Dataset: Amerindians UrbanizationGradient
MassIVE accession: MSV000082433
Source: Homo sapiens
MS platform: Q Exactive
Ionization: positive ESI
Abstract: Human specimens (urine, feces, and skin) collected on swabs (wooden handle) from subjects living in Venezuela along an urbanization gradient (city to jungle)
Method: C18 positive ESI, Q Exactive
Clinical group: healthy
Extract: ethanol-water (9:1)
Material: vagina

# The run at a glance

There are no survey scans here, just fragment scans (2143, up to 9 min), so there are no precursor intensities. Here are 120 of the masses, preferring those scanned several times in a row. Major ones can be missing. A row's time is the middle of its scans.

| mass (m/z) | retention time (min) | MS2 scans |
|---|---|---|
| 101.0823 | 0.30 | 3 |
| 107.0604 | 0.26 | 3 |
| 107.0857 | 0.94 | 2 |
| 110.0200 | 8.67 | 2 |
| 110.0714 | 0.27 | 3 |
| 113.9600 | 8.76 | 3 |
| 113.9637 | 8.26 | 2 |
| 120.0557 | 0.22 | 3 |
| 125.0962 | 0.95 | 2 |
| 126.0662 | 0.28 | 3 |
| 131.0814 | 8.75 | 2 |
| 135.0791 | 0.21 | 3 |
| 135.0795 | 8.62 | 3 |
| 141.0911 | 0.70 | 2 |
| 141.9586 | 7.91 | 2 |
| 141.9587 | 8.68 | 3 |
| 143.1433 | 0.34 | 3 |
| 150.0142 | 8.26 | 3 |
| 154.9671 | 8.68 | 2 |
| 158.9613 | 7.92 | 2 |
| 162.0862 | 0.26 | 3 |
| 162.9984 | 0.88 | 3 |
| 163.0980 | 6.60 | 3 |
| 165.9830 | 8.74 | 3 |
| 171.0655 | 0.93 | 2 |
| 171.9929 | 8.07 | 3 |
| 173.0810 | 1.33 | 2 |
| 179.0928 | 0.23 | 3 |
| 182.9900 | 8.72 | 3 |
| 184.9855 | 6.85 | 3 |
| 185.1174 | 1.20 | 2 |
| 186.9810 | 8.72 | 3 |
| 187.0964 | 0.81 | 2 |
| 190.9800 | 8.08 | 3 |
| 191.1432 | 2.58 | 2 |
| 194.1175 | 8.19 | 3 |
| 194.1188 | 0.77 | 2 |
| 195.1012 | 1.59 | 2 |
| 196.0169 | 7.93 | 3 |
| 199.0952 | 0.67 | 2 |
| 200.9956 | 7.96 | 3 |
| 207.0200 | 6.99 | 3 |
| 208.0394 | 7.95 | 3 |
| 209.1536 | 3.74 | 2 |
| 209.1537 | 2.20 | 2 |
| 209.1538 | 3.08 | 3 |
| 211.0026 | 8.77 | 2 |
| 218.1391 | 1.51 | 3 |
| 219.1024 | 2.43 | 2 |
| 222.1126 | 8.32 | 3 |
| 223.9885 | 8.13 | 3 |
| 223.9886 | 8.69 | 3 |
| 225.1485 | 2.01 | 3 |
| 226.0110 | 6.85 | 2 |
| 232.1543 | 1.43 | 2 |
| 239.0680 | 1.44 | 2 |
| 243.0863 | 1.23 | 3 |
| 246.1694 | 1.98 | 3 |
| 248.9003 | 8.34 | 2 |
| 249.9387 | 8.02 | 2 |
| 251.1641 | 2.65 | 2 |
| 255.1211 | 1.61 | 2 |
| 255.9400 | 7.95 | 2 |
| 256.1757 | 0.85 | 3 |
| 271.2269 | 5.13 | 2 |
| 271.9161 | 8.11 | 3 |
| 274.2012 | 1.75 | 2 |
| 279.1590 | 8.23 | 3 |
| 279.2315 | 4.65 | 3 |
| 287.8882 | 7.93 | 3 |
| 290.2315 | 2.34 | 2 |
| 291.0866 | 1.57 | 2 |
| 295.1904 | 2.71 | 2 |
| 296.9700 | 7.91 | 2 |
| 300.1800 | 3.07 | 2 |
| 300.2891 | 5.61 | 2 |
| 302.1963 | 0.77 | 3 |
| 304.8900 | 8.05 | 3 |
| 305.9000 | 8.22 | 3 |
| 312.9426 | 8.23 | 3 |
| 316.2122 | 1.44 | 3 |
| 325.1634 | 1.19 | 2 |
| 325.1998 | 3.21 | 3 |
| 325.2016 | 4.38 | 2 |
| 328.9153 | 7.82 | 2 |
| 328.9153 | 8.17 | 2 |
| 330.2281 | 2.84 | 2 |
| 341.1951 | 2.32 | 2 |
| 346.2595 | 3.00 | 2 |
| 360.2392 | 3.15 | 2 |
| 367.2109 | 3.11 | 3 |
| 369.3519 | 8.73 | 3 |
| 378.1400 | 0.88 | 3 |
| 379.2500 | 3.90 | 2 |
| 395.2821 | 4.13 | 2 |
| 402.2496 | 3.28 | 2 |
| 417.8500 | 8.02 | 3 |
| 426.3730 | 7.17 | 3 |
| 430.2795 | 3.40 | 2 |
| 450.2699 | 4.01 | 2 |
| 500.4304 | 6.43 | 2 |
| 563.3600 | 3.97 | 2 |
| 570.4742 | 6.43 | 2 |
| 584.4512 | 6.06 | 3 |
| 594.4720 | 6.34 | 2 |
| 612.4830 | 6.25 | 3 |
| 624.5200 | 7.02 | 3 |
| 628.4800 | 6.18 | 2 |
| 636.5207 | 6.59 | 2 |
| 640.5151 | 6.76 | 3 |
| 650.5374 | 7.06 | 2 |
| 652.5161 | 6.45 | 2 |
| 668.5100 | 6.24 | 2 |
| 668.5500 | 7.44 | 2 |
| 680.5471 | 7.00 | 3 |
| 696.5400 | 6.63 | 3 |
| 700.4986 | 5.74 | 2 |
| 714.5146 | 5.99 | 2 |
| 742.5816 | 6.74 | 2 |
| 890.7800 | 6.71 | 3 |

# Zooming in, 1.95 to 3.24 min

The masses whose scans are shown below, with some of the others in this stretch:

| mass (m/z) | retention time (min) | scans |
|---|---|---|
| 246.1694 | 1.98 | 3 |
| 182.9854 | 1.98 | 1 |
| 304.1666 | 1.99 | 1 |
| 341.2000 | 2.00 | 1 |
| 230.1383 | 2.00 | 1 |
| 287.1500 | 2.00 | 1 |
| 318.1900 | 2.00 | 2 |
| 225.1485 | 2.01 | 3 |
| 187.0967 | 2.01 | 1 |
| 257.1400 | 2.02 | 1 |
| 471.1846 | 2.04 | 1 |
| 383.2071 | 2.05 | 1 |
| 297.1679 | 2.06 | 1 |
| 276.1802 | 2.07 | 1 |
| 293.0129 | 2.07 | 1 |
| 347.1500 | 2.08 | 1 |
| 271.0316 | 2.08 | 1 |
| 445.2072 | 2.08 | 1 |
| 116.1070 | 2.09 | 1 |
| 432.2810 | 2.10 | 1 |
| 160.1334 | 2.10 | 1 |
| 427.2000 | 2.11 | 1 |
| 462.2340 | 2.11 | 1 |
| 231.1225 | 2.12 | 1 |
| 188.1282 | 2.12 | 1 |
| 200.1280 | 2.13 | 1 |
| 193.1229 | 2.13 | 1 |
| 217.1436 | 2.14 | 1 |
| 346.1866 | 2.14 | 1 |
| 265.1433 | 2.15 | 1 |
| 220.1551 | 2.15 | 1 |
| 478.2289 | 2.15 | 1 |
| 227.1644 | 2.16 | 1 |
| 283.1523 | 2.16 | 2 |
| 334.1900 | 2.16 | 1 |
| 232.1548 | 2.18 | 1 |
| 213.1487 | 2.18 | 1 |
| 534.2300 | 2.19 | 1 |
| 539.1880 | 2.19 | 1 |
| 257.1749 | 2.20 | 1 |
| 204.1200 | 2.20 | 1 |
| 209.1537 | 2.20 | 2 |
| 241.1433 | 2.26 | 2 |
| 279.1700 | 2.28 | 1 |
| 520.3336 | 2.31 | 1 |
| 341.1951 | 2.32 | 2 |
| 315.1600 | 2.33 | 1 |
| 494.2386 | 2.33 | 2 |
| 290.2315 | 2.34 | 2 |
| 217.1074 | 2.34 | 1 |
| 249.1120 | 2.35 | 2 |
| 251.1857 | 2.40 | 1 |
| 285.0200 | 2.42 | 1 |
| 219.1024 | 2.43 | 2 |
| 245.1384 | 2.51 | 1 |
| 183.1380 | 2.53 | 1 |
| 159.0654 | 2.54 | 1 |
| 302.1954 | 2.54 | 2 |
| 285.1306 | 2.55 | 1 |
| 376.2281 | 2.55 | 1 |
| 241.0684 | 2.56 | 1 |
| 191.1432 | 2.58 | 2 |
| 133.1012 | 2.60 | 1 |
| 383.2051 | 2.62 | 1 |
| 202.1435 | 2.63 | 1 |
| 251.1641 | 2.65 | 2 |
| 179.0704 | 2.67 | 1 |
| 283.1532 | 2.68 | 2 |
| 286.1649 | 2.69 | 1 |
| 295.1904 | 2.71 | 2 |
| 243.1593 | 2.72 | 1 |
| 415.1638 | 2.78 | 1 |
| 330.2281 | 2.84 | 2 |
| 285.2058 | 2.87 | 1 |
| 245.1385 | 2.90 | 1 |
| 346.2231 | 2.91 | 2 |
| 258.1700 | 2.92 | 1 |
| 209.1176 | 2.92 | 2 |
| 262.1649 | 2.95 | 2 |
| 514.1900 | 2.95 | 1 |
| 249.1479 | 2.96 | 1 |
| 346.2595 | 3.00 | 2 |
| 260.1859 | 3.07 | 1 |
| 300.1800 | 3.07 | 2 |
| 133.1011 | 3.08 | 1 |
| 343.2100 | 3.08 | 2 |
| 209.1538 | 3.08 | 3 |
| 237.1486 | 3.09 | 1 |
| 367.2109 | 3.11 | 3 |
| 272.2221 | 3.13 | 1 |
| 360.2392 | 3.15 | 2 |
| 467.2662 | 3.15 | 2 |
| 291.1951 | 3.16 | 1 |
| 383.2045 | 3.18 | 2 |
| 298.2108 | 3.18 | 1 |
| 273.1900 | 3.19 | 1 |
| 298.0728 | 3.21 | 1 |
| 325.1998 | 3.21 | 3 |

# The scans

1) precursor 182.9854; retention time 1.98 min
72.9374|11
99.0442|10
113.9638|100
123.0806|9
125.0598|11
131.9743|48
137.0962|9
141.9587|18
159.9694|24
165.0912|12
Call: Likely iron adduct ion: FeC5H7N2O2+. This scan alone may not settle the call.

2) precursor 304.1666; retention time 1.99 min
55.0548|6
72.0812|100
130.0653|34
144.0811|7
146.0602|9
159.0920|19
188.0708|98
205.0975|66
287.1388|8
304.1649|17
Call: Ion formula probably C16H22N3O3+. This scan alone may not settle the call.
Fragment ions: 55.0548: C4H7+ | 72.0812: C4H10N+ | 130.0653: C9H8N+ | 144.0811: C10H10N+ | 146.0602: C9H8NO+ | 159.0920: C10H11N2+ | 188.0708: C11H10NO2+ | 205.0975: C11H13N2O2+ loss of C5H9NO | 287.1388: C16H19N2O3+ loss of NH3 | 304.1649: C16H22N3O3+ precursor

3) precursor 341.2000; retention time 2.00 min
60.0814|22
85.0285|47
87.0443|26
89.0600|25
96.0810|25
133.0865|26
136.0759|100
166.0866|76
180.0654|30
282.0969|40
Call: Fragments with one fitting formula: 96.0810 C6H10N+, 89.0600 C4H9O2+, 87.0443 C4H7O2+, 85.0285 C4H5O2+, 60.0814 C3H10N+. Often a marker: 89.0600 (polyethylene glycol unit), 85.0285 (the acylcarnitine marker); isomers are possible. No formula scored well. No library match.

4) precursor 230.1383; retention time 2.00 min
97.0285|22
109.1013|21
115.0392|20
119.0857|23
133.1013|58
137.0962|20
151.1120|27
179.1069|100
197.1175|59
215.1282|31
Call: Ion formula probably C11H20NO4+.
Fragment ions: 97.0285: C5H5O2+ | 109.1013: C8H13+ | 115.0392: C5H7O3+ | 119.0857: C9H11+ | 137.0962: C9H13O+ loss of C2H7NO3 | 151.1120: C10H15O+ loss of CH5NO3

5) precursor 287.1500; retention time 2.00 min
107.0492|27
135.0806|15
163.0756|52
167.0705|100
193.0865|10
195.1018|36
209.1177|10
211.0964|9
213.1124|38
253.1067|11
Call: Likely formula C14H22O6 ([M+H]+, ion C14H23O6+).
Candidates for C14H22O6 [M+H]+, with the chance of each: 13% COc1cc(CCCO)cc(OC)c1OC(CO)CO | 87% other
Fragment ions: 107.0492: C7H7O+ | 135.0806: C9H11O+ | 167.0705: C9H11O3+ | 193.0865: C11H13O3+ | 195.1018: C11H15O3+ loss of C3H8O3 | 209.1177: C12H17O3+ loss of C2H6O3 | 211.0964: C11H15O4+ loss of C3H8O2 | 213.1124: C11H17O4+ loss of C3H6O2 | 253.1067: C13H17O5+

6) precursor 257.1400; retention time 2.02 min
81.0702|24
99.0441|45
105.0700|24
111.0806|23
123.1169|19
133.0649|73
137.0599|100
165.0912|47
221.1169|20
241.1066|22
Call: Likely formula C13H20O5 ([M+H]+, ion C13H21O5+).
Fragment ions: 81.0702: C6H9+ | 99.0441: C5H7O2+ | 105.0700: C8H9+ | 111.0806: C7H11O+ | 123.1169: C9H15+ | 133.0649: C9H9O+ | 137.0599: C8H9O2+ | 165.0912: C10H13O2+ loss of C3H8O3 | 221.1169: C13H17O3+ loss of 2 H2O | 241.1066: C12H17O5+ loss of CH4

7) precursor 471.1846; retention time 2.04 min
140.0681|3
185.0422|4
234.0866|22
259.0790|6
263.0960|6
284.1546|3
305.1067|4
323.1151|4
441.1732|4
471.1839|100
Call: Likely formula C20H32O11 ([M+Na]+, ion C20H32NaO11+). This scan alone may not settle the call.
Candidates for C20H32O11 [M+Na]+, with the chance of each: 10% COc1cc(CCCO)cc(OC)c1OC(CO)COC1OC(CO)C(O)C(O)C1O (in silico) | 8% COc1cc(OC(CO)COC2OC(CO)C(O)C(O)C2O)c(OC)cc1CCCO | 82% other
Fragment ions: 185.0422: C6H10NaO5+ | 234.0866: C11H15NaO4+• | 259.0790: C9H16NaO7+ | 305.1067: C9H21O11+ | 441.1732: C19H30NaO10+ loss of CH2O | 471.1839: C20H32NaO11+ precursor

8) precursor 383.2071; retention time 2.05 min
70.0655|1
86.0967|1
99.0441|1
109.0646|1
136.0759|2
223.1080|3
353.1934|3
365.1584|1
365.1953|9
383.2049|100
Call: Precursor loses H2O to 365.1953. Fragments with one fitting formula: 86.0967 C5H12N+, 70.0655 C4H8N+. No formula scored well. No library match.

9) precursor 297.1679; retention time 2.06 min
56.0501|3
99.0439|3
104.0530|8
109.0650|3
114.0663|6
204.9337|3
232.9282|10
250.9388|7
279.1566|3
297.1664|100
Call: Precursor loses H2O to 279.1566. Fragments with one fitting formula: 56.0501 C3H6N+. No formula scored well. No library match.

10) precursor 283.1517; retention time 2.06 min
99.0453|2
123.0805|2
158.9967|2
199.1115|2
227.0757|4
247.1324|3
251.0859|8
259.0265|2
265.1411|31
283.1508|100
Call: Ion formula probably C13H24NaO5+. This scan alone may not settle the call.
Fragment ions: 265.1411: C13H22NaO4+ loss of H2O | 283.1508: C13H24NaO5+ precursor

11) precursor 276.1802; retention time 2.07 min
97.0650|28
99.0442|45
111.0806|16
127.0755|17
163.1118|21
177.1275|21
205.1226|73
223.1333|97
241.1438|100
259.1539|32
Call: Likely formula C13H22O5 ([M+NH4]+, ion C13H26NO5+).
Fragment ions: 97.0650: C6H9O+ | 99.0442: C5H7O2+ | 111.0806: C7H11O+ | 127.0755: C7H11O2+ | 163.1118: C11H15O+ | 177.1275: C12H17O+ | 205.1226: C13H17O2+ | 223.1333: C13H19O3+ loss of 2 H2O + NH3 | 241.1438: C13H21O4+ loss of H2O + NH3 | 259.1539: C13H23O5+ loss of NH3

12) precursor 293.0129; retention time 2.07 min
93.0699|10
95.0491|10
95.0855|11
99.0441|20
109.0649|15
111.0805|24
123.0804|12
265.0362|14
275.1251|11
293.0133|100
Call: The ion is C9H10N4NaO2S2+. This ion alone may not settle the call.

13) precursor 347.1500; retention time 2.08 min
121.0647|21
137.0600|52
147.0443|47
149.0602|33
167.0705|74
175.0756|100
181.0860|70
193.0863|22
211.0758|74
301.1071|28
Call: The ion is C19H23O6+.
Fragment ions: 121.0647: C8H9O+ | 137.0600: C8H9O2+ | 147.0443: C9H7O2+ | 149.0602: C9H9O2+ | 167.0705: C9H11O3+ | 175.0756: C11H11O2+ | 181.0860: C10H13O3+ | 193.0863: C11H13O3+ | 211.0758: C14H11O2+ | 301.1071: C17H17O5+ loss of C2H6O

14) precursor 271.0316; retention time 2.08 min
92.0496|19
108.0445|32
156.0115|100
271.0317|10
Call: Level 2: sulfamethizole | C9H10N4O2S2 | [M+H]+ | Cc1nnc(NS(=O)(=O)c2ccc(N)cc2)s1. Compound class: Benzenoids / Benzene and substituted derivatives.
Fragment ions: 92.0496: C6H6N+ (*c1ccc(N)cc1) | 108.0445: C6H6NO+ | 156.0115: C6H6NO2S+ (*S(=O)(=O)c1ccc(N)cc1) | 271.0317: C9H11N4O2S2+ precursor

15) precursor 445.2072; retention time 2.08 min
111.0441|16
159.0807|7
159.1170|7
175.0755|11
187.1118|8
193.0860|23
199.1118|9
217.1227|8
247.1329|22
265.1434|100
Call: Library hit: CC(C=CC1(O)C2(C)COC1(C)CC(OC1OC(CO)C(O)C(O)C1O)C2)=CC(=O)O; C21H32O10; [M+H]+. Stereochemistry is not determined. Belongs to Lipids and lipid-like molecules > Prenol lipids.
Fragment ions: 111.0441: C6H7O2+ | 159.0807: C11H11O+ | 159.1170: C12H15+ | 175.0755: C11H11O2+ | 187.1118: C13H15O+ | 193.0860: C11H13O3+ | 199.1118: C14H15O+ | 217.1227: C14H17O2+ | 247.1329: C15H19O3+ | 265.1434: C15H21O4+

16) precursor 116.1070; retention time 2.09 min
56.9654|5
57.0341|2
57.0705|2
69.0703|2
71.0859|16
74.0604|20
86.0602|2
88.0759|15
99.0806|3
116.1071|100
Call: The ion is C6H14NO+. Class: Fatty Acyls.
Fragment ions: 57.0341: C3H5O+ loss of C3H9N | 57.0705: C4H9+ loss of C2H5NO | 69.0703: C5H9+ loss of CH5NO | 71.0859: C5H11+ loss of CH3NO | 74.0604: C3H8NO+ loss of C3H6 | 86.0602: C4H8NO+ loss of C2H6 | 88.0759: C4H10NO+ loss of C2H4 | 99.0806: C6H11O+ loss of NH3 | 116.1071: C6H14NO+ precursor

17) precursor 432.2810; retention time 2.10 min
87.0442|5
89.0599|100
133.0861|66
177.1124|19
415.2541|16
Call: [M+NH4]+ of C18H38O10, probably Nonaethylene glycol, OCCOCCOCCOCCOCCOCCOCCOCCOCCO. Class: Organooxygen compounds.
Candidates for C18H38O10 [M+NH4]+, with the chance of each: 88% Nonaethylene glycol, OCCOCCOCCOCCOCCOCCOCCOCCOCCO | 12% other
Fragment ions: 87.0442: C4H7O2+ | 89.0599: C4H9O2+ (*CCOCCO) | 177.1124: C8H17O4+ (*CCOCCOCCOCCO) | 415.2541: C18H39O10+ loss of NH3

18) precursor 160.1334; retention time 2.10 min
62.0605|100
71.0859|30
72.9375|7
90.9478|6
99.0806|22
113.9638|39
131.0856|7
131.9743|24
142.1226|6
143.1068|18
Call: The ion is C8H18NO2+.
Fragment ions: 62.0605: C2H8NO+ loss of C6H10O | 71.0859: C5H11+ loss of C3H7NO2 | 99.0806: C6H11O+ loss of C2H7NO | 142.1226: C8H16NO+ loss of H2O | 143.1068: C8H15O2+ loss of NH3

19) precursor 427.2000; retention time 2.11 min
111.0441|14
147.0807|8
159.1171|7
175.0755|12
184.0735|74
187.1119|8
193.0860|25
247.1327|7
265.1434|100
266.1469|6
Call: Likely calcium adduct ion: CaC18H33N3O6+.

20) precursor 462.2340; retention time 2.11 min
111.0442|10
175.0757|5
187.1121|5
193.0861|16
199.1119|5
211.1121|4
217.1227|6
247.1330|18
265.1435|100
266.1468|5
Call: Appears at about the same time as scan 15, and the two masses fit one molecule, C21H32O10, as [M+H]+ there and [M+NH4]+ here. So this ion is probably C21H36NO10+.
Candidates for C21H32O10 [M+NH4]+, with the chance of each: 27% dihydrophaseic acid 4-O-glucoside, CC(C=CC1(O)C2(C)COC1(C)CC(OC1OC(CO)C(O)C(O)C1O)C2)=CC(=O)O | 5% CC1C2(OC3OC(CO)C(O)C(O)C3O)CC34CC(=O)OC3(CC(O)C4C)C1(C)CO2 | 68% other
Fragment ions: 111.0442: C6H7O2+ | 175.0757: C11H11O2+ | 187.1121: C13H15O+ | 193.0861: C11H13O3+ | 199.1119: C14H15O+ | 211.1121: C15H15O+ | 217.1227: C14H17O2+ | 247.1330: C15H19O3+ | 265.1435: C15H21O4+

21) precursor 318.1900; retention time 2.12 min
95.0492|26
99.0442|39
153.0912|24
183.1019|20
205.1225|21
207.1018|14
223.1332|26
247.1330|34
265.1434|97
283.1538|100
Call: Likely formula C15H24O6 ([M+NH4]+, ion C15H28NO6+).
Fragment ions: 95.0492: C6H7O+ | 99.0442: C5H7O2+ | 153.0912: C9H13O2+ | 183.1019: C10H15O3+ | 205.1225: C13H17O2+ | 207.1018: C12H15O3+ | 223.1332: C13H19O3+ | 247.1330: C15H19O3+ | 265.1434: C15H21O4+ loss of 2 H2O + NH3 | 283.1538: C15H23O5+ loss of H2O + NH3

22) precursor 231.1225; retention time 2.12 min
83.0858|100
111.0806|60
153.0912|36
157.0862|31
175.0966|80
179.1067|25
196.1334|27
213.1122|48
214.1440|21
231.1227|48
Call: Likely formula C11H18O5 ([M+H]+, ion C11H19O5+).
Candidates for C11H18O5 [M+H]+, with the chance of each: 28% 8-(oxiran-2-ylmethoxy)-8-oxooctanoic acid, O=C(O)CCCCCCC(=O)OCC1CO1 | 72% other
Fragment ions: 83.0858: C6H11+ | 111.0806: C7H11O+ | 153.0912: C9H13O2+ loss of C2H6O3 | 157.0862: C8H13O3+ loss of C3H6O2 | 175.0966: C8H15O4+ loss of C3H4O | 213.1122: C11H17O4+ loss of H2O | 231.1227: C11H19O5+ precursor

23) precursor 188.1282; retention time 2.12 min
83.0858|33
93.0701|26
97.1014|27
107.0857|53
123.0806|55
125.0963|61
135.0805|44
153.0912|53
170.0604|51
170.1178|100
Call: The ion is C9H18NO3+.
Fragment ions: 83.0858: C6H11+ | 93.0701: C7H9+ | 97.1014: C7H13+ loss of C2H5NO3 | 107.0857: C8H11+ | 135.0805: C9H11O+ loss of 2 H2O + NH3 | 153.0912: C9H13O2+ loss of H2O + NH3 | 170.1178: C9H16NO2+ loss of H2O

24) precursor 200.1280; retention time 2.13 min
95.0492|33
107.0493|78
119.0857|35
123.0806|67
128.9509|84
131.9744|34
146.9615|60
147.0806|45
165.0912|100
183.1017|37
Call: Likely formula C10H14O3 ([M+NH4]+, ion C10H18NO3+).
Fragment ions: 95.0492: C6H7O+ | 107.0493: C7H7O+ | 119.0857: C9H11+ | 147.0806: C10H11O+ loss of 2 H2O + NH3 | 165.0912: C10H13O2+ loss of H2O + NH3 | 183.1017: C10H15O3+ loss of NH3

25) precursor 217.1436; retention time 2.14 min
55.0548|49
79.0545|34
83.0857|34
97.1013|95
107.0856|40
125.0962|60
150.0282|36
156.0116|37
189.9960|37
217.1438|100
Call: The ion is C11H21O4+.
Candidates for C11H20O4 [M+H]+, with the chance of each: 25% Dimethyl azelate, COC(=O)CCCCCCCC(=O)OC | 12% azelaic acid monoethyl ester, CCOC(=O)CCCCCCCC(=O)O | 8% COC(=O)CC1CCC(C)C(C(C)O)O1 | 55% other
Fragment ions: 55.0548: C4H7+ | 79.0545: C6H7+ | 83.0857: C6H11+ | 97.1013: C7H13+ | 107.0856: C8H11+ | 217.1438: C11H21O4+ precursor

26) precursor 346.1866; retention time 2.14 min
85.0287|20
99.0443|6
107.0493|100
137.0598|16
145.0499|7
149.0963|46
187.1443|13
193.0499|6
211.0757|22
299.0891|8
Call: Likely formula C16H24O7 ([M+NH4]+, ion C16H28NO7+).
Candidates for C16H24O7 [M+NH4]+, with the chance of each: 42% Rhododendrin, CC(CCc1ccc(O)cc1)OC1OC(CO)C(O)C(O)C1O | 19% CC(O)CCc1ccc(OC2OC(CO)C(O)C(O)C2O)cc1 | 3% CC(CCc1ccc(O)cc1)OC1C(O)C(O)OC(CO)C1O | 36% other
Fragment ions: 85.0287: C4H5O2+ | 99.0443: C5H7O2+ | 107.0493: C7H7O+ | 137.0598: C8H9O2+ | 145.0499: C6H9O4+ | 149.0963: C10H13O+

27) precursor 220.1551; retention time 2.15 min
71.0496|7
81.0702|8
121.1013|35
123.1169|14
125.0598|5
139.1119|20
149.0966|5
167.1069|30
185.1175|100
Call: Likely formula C10H18O4 ([M+NH4]+, ion C10H22NO4+).
Fragment ions: 71.0496: C4H7O+ | 81.0702: C6H9+ | 123.1169: C9H15+ | 125.0598: C7H9O2+ | 139.1119: C9H15O+ | 149.0966: C10H13O+ | 167.1069: C10H15O2+ loss of 2 H2O + NH3 | 185.1175: C10H17O3+ loss of H2O + NH3

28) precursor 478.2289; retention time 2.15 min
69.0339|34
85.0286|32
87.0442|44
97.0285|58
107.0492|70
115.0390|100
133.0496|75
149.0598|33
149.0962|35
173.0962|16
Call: Level 2: C21H32O11 | [M+NH4]+ | CC(CCc1ccc(O)cc1)OC1OC(COC2OCC(O)(CO)C2O)C(O)C(O)C1O Stereochemistry is not determined. (Lipids and lipid-like molecules > Fatty Acyls).
Fragment ions: 69.0339: C4H5O+ | 85.0286: C4H5O2+ | 87.0442: C4H7O2+ | 97.0285: C5H5O2+ | 107.0492: C7H7O+ | 115.0390: C5H7O3+ | 133.0496: C5H9O4+ | 149.0598: C9H9O2+ | 149.0962: C10H13O+ | 173.0962: C12H13O+

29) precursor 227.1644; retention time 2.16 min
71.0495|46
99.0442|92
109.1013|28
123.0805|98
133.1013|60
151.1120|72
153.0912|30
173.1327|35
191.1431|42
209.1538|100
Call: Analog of 7-methylidene-10-oxo-4-propan-2-ylundec-5-enoic acid (C=C(C=CC(CCC(=O)O)C(C)C)CCC(C)=O); mass difference -26.0157, -C2H2. So [M+H]+ of C13H22O3. The link is tentative.
Fragment ions: 71.0495: C4H7O+ | 99.0442: C5H7O2+ | 109.1013: C8H13+ | 151.1120: C10H15O+ loss of C3H8O2 | 153.0912: C9H13O2+ loss of C4H10O | 173.1327: C13H17+ loss of 3 H2O | 191.1431: C13H19O+ loss of 2 H2O | 209.1538: C13H21O2+ loss of H2O

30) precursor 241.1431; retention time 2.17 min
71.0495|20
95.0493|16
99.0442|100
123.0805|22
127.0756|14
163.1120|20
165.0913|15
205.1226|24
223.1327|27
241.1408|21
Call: The ion is C13H21O4+.
Candidates for C13H20O4 [M+H]+, with the chance of each: 10% tridecane-2,5,8,11-tetrone, CCC(=O)CCC(=O)CCC(=O)CCC(C)=O | 6% tridecane-2,5,8,12-tetrone, CC(=O)CCCC(=O)CCC(=O)CCC(C)=O | 6% tridecane-2,5,9,12-tetrone, CC(=O)CCC(=O)CCCC(=O)CCC(C)=O | 78% other
Fragment ions: 71.0495: C4H7O+ | 95.0493: C6H7O+ | 99.0442: C5H7O2+ | 127.0756: C7H11O2+ | 163.1120: C11H15O+ loss of C2H6O3 | 165.0913: C10H13O2+ loss of C3H8O2 | 205.1226: C13H17O2+ loss of 2 H2O | 223.1327: C13H19O3+ loss of H2O

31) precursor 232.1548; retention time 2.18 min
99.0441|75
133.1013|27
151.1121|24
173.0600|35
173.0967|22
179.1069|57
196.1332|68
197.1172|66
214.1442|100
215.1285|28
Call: The ion is C11H22NO4+.
Fragment ions: 99.0441: C5H7O2+ | 151.1121: C10H15O+ | 179.1069: C11H15O2+ loss of 2 H2O + NH3 | 196.1332: C11H18NO2+ loss of 2 H2O | 197.1172: C11H17O3+ loss of H2O + NH3 | 214.1442: C11H20NO3+ loss of H2O | 215.1285: C11H19O4+ loss of NH3

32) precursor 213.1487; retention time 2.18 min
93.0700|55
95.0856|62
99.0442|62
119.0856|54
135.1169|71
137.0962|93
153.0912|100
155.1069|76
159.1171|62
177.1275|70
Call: Likely formula C12H20O3 ([M+H]+, ion C12H21O3+).
Fragment ions: 93.0700: C7H9+ | 95.0856: C7H11+ | 99.0442: C5H7O2+ | 119.0856: C9H11+ | 135.1169: C10H15+ loss of C2H6O3 | 137.0962: C9H13O+ loss of C3H8O2 | 153.0912: C9H13O2+ loss of C3H8O | 155.1069: C9H15O2+ loss of C3H6O | 159.1171: C12H15+ loss of 3 H2O | 177.1275: C12H17O+ loss of 2 H2O

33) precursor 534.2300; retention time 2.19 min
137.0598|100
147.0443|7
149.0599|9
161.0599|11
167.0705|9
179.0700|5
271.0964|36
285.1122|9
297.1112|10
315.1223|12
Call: Likely formula C27H32O10 ([M+NH4]+, ion C27H36NO10+). Class: Dibenzylbutane lignans.
Candidates for C27H32O10 [M+NH4]+, with the chance of each: 44% COc1cc(C(O)C(CO)Oc2ccc(C(O)C(CO)c3ccc(O)c(OC)c3)cc2OC)ccc1O | 6% COc1cc(C(O)C(CO)Oc2ccc(C(O)C(CO)Oc3ccccc3OC)cc2OC)ccc1O | 50% other
Fragment ions: 137.0598: C8H9O2+ | 147.0443: C9H7O2+ | 149.0599: C9H9O2+ | 161.0599: C10H9O2+ | 167.0705: C9H11O3+ | 179.0700: C10H11O3+ | 271.0964: C16H15O4+ | 285.1122: C17H17O4+ | 297.1112: C18H17O4+ | 315.1223: C18H19O5+

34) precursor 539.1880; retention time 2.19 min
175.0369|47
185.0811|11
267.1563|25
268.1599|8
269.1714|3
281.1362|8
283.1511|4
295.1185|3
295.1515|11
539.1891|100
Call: Appears at about the same time as scan 33, and the two masses fit one molecule, C27H32O10, as [M+NH4]+ there and [M+Na]+ here. [M+Na]+ of C27H32O10; a weak lead is COc1cc(C(O)C(CO)Oc2ccc(C(O)C(CO)c3ccc(O)c(OC)c3)cc2OC)ccc1O or something close to it. Class: Dibenzylbutane lignans. This ion alone may not settle the call.
Fragment ions: 175.0369: C8H8NaO3+ | 185.0811: C9H13O4+ | 267.1563: C13H24NaO4+ | 281.1362: C13H22NaO5+ | 283.1511: C13H24NaO5+ | 295.1185: C15H19O6+ | 295.1515: C14H24NaO5+ | 539.1891: C27H32NaO10+ precursor

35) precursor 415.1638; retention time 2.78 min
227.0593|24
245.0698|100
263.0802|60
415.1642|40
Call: Precursor ion composition C18H20FN8O3+; no structure assigned.

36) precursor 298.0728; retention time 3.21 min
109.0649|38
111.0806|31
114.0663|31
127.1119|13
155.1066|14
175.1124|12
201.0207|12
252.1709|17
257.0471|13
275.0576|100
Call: No formula scored well. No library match.

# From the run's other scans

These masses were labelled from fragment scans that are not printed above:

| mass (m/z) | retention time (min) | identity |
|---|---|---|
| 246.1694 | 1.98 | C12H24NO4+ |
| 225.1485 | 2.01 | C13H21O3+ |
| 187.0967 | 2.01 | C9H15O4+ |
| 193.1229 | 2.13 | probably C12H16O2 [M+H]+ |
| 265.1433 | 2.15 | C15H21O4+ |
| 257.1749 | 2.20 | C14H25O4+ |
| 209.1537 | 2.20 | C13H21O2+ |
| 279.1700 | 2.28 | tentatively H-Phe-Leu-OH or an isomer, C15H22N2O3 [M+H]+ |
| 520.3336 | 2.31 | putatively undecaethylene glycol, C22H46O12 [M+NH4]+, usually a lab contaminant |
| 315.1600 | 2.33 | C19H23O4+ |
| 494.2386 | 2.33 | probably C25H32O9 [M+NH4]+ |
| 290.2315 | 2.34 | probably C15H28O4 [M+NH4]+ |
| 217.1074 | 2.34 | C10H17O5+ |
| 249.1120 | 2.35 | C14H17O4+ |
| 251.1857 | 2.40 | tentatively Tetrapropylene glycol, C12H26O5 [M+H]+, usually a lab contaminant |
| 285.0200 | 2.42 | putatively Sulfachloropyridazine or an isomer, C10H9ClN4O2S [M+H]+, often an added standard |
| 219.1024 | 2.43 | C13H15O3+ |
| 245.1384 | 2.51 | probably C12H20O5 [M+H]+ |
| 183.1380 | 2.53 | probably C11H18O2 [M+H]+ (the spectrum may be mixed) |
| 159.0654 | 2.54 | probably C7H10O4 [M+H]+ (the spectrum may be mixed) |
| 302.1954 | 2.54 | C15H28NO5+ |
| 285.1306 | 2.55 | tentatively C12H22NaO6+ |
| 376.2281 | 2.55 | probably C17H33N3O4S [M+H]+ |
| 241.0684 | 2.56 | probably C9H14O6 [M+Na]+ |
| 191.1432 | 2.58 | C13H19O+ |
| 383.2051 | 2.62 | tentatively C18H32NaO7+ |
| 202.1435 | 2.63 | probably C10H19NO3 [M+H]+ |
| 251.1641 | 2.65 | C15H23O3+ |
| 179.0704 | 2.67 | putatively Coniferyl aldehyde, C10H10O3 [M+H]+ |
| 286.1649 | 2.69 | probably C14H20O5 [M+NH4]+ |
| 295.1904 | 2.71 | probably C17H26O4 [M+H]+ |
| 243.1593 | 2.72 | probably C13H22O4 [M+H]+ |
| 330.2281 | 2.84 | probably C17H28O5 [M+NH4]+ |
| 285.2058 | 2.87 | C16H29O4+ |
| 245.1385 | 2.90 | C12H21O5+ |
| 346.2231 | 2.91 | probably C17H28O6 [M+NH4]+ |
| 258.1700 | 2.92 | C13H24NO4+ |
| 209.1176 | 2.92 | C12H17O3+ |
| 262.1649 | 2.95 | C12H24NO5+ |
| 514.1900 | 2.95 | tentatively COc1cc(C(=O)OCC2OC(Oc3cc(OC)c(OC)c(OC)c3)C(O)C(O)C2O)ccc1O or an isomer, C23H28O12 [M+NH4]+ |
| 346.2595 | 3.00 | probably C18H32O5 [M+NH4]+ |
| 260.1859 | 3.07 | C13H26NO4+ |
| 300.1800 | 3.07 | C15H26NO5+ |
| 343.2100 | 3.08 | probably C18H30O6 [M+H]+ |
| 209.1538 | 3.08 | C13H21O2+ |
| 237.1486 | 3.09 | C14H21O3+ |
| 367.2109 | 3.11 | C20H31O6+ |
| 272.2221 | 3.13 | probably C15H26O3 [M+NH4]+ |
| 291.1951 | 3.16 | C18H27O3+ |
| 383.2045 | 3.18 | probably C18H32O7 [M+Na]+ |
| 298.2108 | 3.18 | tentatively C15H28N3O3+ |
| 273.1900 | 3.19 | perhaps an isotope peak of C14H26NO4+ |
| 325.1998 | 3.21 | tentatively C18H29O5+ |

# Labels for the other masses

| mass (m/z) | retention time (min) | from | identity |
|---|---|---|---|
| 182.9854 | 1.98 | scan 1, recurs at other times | probably an iron adduct ion (perhaps background, or a peak's tail) |
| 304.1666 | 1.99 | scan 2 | tentatively C16H22N3O3+ |
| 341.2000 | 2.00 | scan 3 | unlabelled |
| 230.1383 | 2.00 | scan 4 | tentatively C11H20NO4+ |
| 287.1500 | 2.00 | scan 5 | probably C14H22O6 [M+H]+ |
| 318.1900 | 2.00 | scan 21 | probably C15H24O6 [M+NH4]+ |
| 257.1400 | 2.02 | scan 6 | probably C13H20O5 [M+H]+ |
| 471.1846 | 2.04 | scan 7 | probably C20H32O11 [M+Na]+ |
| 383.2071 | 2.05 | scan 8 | unlabelled |
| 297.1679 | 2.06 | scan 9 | unlabelled |
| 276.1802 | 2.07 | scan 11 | probably C13H22O5 [M+NH4]+ |
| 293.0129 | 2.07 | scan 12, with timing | probably [M+Na]+ of the molecule that gives 271.0316 (putatively sulfamethizole), often an added standard |
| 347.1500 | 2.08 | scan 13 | C19H23O6+ |
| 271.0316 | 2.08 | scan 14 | putatively sulfamethizole, C9H10N4O2S2 [M+H]+, often an added standard |
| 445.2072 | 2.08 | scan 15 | putatively CC(C=CC1(O)C2(C)COC1(C)CC(OC1OC(CO)C(O)C(O)C1O)C2)=CC(=O)O or an isomer, C21H32O10 [M+H]+ |
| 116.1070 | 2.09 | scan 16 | C6H14NO+ |
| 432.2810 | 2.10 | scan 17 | likely Nonaethylene glycol, C18H38O10 [M+NH4]+, usually a lab contaminant |
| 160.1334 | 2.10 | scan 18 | C8H18NO2+ |
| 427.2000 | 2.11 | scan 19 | probably a calcium adduct ion |
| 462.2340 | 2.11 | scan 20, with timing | probably [M+NH4]+ of the molecule that gives 445.2072 (C21H32O10) |
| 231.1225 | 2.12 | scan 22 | probably C11H18O5 [M+H]+ |
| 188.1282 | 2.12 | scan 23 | C9H18NO3+ |
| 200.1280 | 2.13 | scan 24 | probably C10H14O3 [M+NH4]+ |
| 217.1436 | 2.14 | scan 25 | C11H21O4+ |
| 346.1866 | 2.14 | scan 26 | probably C16H24O7 [M+NH4]+ |
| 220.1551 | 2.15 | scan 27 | probably C10H18O4 [M+NH4]+ |
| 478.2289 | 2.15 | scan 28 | putatively CC(CCc1ccc(O)cc1)OC1OC(COC2OCC(O)(CO)C2O)C(O)C(O)C1O or an isomer, C21H32O11 [M+NH4]+ |
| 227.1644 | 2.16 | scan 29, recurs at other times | probably C13H22O3 [M+H]+ (perhaps background, or a peak's tail) |
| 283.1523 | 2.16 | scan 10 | tentatively C13H24NaO5+ |
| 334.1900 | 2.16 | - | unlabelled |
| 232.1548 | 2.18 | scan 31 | C11H22NO4+ |
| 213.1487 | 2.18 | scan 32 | probably C12H20O3 [M+H]+ |
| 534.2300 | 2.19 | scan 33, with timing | probably [M+NH4]+ of the molecule that gives 539.1880 (C27H32O10) |
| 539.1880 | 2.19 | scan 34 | tentatively COc1cc(C(O)C(CO)Oc2ccc(C(O)C(CO)c3ccc(O)c(OC)c3)cc2OC)ccc1O or an isomer, C27H32O10 [M+Na]+ |
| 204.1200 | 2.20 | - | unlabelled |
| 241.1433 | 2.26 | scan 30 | C13H21O4+ |
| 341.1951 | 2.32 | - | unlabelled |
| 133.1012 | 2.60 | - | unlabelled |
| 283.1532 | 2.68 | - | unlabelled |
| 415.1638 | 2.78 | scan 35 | C18H20FN8O3+ |
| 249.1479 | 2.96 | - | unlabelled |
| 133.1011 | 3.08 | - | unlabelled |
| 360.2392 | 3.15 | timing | probably [M+NH4]+ of the molecule that gives 343.2100 (C18H30O6) |
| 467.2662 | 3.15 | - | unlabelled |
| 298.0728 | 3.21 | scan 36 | unlabelled |

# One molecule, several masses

- At 2.08 min, 2 masses probably come from one molecule, putatively sulfamethizole (C9H10N4O2S2), often an added standard: 271.0316 [M+H]+ and 293.0129 [M+Na]+.
- At 2.08 min, 2 masses probably come from one molecule, putatively CC(C=CC1(O)C2(C)COC1(C)CC(OC1OC(CO)C(O)C(O)C1O)C2)=CC(=O)O or an isomer (C21H32O10): 445.2072 [M+H]+ and 462.2340 [M+NH4]+.
- At 2.19 min, 2 masses probably come from one molecule, tentatively COc1cc(C(O)C(CO)Oc2ccc(C(O)C(CO)c3ccc(O)c(OC)c3)cc2OC)ccc1O or an isomer (C27H32O10): 539.1880 [M+Na]+ and 534.2300 [M+NH4]+.
- At 3.08 min, 2 masses probably come from one molecule, C18H30O6: 343.2100 [M+H]+ and 360.2392 [M+NH4]+.